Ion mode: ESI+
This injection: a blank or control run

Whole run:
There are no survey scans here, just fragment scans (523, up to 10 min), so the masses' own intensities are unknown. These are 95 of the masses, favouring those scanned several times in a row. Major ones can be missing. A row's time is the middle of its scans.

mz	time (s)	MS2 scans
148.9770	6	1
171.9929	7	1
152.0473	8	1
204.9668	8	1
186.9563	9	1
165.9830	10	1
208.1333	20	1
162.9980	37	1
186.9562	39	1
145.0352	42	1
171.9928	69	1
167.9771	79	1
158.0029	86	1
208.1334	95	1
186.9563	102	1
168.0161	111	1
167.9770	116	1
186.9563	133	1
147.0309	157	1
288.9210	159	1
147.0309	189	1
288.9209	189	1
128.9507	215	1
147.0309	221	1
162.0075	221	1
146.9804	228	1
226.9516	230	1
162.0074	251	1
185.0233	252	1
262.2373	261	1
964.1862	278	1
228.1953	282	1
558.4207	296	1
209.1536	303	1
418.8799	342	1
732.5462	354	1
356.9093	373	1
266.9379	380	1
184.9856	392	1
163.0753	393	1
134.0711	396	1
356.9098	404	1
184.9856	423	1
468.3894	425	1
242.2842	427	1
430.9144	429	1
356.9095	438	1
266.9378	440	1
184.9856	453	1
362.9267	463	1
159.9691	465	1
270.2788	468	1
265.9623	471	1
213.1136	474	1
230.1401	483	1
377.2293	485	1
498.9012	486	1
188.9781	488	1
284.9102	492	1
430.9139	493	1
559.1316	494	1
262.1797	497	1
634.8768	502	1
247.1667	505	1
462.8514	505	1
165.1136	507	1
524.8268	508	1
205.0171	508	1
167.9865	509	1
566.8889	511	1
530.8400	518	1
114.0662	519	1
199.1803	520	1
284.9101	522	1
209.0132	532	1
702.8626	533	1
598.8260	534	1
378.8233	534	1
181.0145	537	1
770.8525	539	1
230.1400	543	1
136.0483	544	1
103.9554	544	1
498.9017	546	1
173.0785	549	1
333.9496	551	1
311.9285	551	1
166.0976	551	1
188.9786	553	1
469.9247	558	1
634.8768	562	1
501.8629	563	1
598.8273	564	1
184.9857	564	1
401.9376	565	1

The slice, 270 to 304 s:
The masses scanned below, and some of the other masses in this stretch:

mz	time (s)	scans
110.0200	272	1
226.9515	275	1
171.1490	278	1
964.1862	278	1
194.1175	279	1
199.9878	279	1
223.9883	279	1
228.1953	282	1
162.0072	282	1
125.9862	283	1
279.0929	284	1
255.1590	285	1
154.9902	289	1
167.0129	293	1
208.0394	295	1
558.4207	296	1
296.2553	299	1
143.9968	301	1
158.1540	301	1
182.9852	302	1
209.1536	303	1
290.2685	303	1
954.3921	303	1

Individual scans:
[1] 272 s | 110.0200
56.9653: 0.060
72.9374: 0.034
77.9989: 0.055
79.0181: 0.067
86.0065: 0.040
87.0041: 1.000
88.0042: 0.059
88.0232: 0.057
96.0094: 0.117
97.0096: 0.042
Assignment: Likely inorganic or metal-containing ion. This scan alone may not settle the call. (p = 0.90)

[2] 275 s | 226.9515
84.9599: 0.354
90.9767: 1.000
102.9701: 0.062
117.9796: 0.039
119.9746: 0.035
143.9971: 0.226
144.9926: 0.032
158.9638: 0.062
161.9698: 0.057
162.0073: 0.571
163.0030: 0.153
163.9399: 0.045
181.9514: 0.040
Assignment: Likely salt cluster ion. (p = 0.94)

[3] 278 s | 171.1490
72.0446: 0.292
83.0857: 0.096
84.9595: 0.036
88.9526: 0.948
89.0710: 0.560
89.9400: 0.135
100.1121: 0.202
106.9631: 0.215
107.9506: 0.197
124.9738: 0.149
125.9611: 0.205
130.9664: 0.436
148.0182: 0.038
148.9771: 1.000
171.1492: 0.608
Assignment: C9H19N2O+; most likely C9H18N2O as [M+H]+. No structure assigned. Some main peaks are unassigned, so the spectrum may be mixed.

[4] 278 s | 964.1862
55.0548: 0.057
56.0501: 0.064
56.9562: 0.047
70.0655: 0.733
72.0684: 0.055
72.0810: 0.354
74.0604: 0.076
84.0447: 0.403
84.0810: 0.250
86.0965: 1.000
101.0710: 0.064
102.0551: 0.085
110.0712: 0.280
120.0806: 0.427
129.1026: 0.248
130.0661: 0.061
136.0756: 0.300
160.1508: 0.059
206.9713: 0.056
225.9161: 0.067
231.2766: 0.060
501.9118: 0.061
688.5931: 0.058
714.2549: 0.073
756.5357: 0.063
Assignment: No annotation.

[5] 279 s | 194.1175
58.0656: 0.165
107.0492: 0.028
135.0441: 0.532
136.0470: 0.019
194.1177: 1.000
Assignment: [M]+ of C11H16NO2; best candidate, uncertain: (4-carboxyphenyl)methyl-trimethylazanium, C[N+](C)(C)Cc1ccc(C(=O)O)cc1. (p = 0.58).
Chance of each structure for C11H16NO2 [M]+:
  (4-carboxyphenyl)methyl-trimethylazanium, C[N+](C)(C)Cc1ccc(C(=O)O)cc1 0.58
  (3-carboxyphenyl)methyl-trimethylazanium, C[N+](C)(C)Cc1cccc(C(=O)O)c1 0.06
  not listed 0.36
Fragment ions:
  194.1177 C11H16NO2+ (precursor)
  135.0441 C8H7O2+ (C3H9N lost)
  107.0492 C7H7O+ (C4H9NO lost)
  58.0656 C3H8N+

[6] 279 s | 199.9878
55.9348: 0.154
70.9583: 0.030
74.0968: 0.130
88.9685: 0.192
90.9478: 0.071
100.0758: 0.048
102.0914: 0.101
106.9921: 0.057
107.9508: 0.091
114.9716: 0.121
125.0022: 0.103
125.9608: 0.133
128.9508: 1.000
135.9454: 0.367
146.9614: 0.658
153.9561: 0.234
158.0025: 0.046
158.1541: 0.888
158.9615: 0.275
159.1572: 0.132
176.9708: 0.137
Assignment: Reads as iron adduct ion (FeC5H8N2O3+). (p = 0.93)

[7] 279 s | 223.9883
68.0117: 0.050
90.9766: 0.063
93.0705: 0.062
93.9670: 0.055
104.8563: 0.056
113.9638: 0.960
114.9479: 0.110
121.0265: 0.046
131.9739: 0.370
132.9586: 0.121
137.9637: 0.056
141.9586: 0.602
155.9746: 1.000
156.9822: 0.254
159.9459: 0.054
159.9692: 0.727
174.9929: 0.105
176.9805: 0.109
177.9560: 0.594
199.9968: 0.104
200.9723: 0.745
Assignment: Likely inorganic or metal-containing ion. (p = 0.80)

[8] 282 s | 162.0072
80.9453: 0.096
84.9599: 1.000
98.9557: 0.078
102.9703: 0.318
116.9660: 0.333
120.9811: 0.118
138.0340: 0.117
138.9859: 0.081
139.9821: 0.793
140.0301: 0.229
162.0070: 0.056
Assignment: Likely inorganic or metal-containing ion. (p = 0.80)

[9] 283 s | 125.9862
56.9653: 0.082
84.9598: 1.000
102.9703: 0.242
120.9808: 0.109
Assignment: Reads as calcium adduct ion (CaC3H4NO2+). (p = 0.65)

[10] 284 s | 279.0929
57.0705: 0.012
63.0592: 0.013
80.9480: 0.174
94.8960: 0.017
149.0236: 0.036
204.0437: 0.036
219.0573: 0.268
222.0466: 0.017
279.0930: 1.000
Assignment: The ion is C18H16OP+.

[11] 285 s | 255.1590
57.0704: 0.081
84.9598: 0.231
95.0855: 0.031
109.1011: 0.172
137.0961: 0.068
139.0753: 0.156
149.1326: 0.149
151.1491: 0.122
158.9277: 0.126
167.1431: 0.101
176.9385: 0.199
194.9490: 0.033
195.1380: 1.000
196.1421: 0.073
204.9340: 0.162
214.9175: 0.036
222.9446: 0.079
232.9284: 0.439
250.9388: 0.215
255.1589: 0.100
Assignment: C14H23O4+; most likely C14H22O4 as [M+H]+. No structure assigned. (p = 0.89).
Fragment ions:
  255.1589 C14H23O4+ (precursor)
  195.1380 C12H19O2+ (C2H4O2 lost)
  167.1431 C11H19O+ (C3H4O3 lost)
  151.1491 C11H19+
  149.1326 C11H17+
  139.0753 C8H11O2+
  137.0961 C9H13O+
  109.1011 C8H13+
  57.0704 C4H9+

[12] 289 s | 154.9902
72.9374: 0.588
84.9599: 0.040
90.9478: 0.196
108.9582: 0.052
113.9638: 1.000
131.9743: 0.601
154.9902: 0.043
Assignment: Likely inorganic or metal-containing ion. (p = 0.80)

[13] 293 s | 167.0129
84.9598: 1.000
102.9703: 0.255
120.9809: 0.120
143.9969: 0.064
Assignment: Likely inorganic or metal-containing ion. (p = 0.80)

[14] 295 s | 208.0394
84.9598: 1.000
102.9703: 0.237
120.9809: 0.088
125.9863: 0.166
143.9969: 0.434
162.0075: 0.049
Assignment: Reads as calcium adduct ion (CaC7H10N3O2+). (p = 0.80)

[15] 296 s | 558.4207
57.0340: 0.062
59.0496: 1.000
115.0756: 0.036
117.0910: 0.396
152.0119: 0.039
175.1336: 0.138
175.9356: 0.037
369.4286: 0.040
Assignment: Likely PPG (9), CC(O)COC(C)COC(C)COC(C)COC(C)COC(C)COC(C)COC(C)COC(C)CO (C27H56O10, [M+NH4]+). (p = 0.78). Likely class: Organooxygen compounds.
Chance of each structure for C27H56O10 [M+NH4]+:
  PPG (9), CC(O)COC(C)COC(C)COC(C)COC(C)COC(C)COC(C)COC(C)COC(C)CO 0.78
  not listed 0.22
Fragment ions:
  175.1336 C9H19O3+
  117.0910 C6H13O2+
  59.0496 C3H7O+
  57.0340 C3H5O+

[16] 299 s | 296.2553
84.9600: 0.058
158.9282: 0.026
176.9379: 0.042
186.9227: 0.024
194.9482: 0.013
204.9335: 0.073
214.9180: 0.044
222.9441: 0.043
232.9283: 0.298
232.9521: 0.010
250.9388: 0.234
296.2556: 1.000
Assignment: Likely inorganic or metal-containing ion. (p = 0.80)

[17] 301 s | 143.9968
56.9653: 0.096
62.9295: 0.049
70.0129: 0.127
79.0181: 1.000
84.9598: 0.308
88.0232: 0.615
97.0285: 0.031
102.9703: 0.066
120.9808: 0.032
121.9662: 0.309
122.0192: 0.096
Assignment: Likely inorganic or metal-containing ion. This scan alone may not settle the call. (p = 0.78)

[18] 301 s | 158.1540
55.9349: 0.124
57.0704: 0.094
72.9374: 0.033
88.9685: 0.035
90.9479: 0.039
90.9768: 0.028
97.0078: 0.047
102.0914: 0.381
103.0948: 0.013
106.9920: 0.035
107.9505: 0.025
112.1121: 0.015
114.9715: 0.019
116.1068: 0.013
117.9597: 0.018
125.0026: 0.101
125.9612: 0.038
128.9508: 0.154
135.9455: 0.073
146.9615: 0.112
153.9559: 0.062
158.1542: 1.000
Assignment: C9H20NO+; most likely C9H19NO as [M+H]+. No structure assigned.

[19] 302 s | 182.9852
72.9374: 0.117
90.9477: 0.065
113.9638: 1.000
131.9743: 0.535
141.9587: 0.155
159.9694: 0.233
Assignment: Likely inorganic or metal-containing ion. (p = 0.80)

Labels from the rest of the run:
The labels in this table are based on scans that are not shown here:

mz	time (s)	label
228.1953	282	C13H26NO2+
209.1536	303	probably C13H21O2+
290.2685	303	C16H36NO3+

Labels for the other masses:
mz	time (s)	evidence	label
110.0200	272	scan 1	probably an inorganic or metal-containing ion
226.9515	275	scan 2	probably a salt cluster ion
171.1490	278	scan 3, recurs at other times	probably C9H18N2O [M+H]+ (the spectrum may be mixed) (perhaps background, or a peak's tail)
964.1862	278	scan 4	unknown
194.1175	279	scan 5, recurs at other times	tentatively (4-carboxyphenyl)methyl-trimethylazanium, C11H16NO2 [M]+, usually a lab contaminant (perhaps background, or a peak's tail)
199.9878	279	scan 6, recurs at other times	probably an iron adduct ion (perhaps background, or a peak's tail)
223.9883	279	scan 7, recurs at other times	probably an inorganic or metal-containing ion (perhaps background, or a peak's tail)
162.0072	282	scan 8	probably an inorganic or metal-containing ion
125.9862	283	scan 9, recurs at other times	probably a calcium adduct ion (perhaps background, or a peak's tail)
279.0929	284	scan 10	probably C18H16OP+
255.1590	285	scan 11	probably C14H22O4 [M+H]+
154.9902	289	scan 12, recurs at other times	probably an inorganic or metal-containing ion (perhaps background, or a peak's tail)
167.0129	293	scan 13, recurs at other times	probably an inorganic or metal-containing ion (perhaps background, or a peak's tail)
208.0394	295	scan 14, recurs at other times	probably a calcium adduct ion (perhaps background, or a peak's tail)
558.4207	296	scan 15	likely PPG (9), C27H56O10 [M+NH4]+, usually a lab contaminant
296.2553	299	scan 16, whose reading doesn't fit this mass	unknown
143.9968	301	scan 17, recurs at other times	probably an inorganic or metal-containing ion (perhaps background, or a peak's tail)
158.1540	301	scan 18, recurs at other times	probably C9H19NO [M+H]+ (perhaps background, or a peak's tail)
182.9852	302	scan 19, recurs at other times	probably an inorganic or metal-containing ion (perhaps background, or a peak's tail)
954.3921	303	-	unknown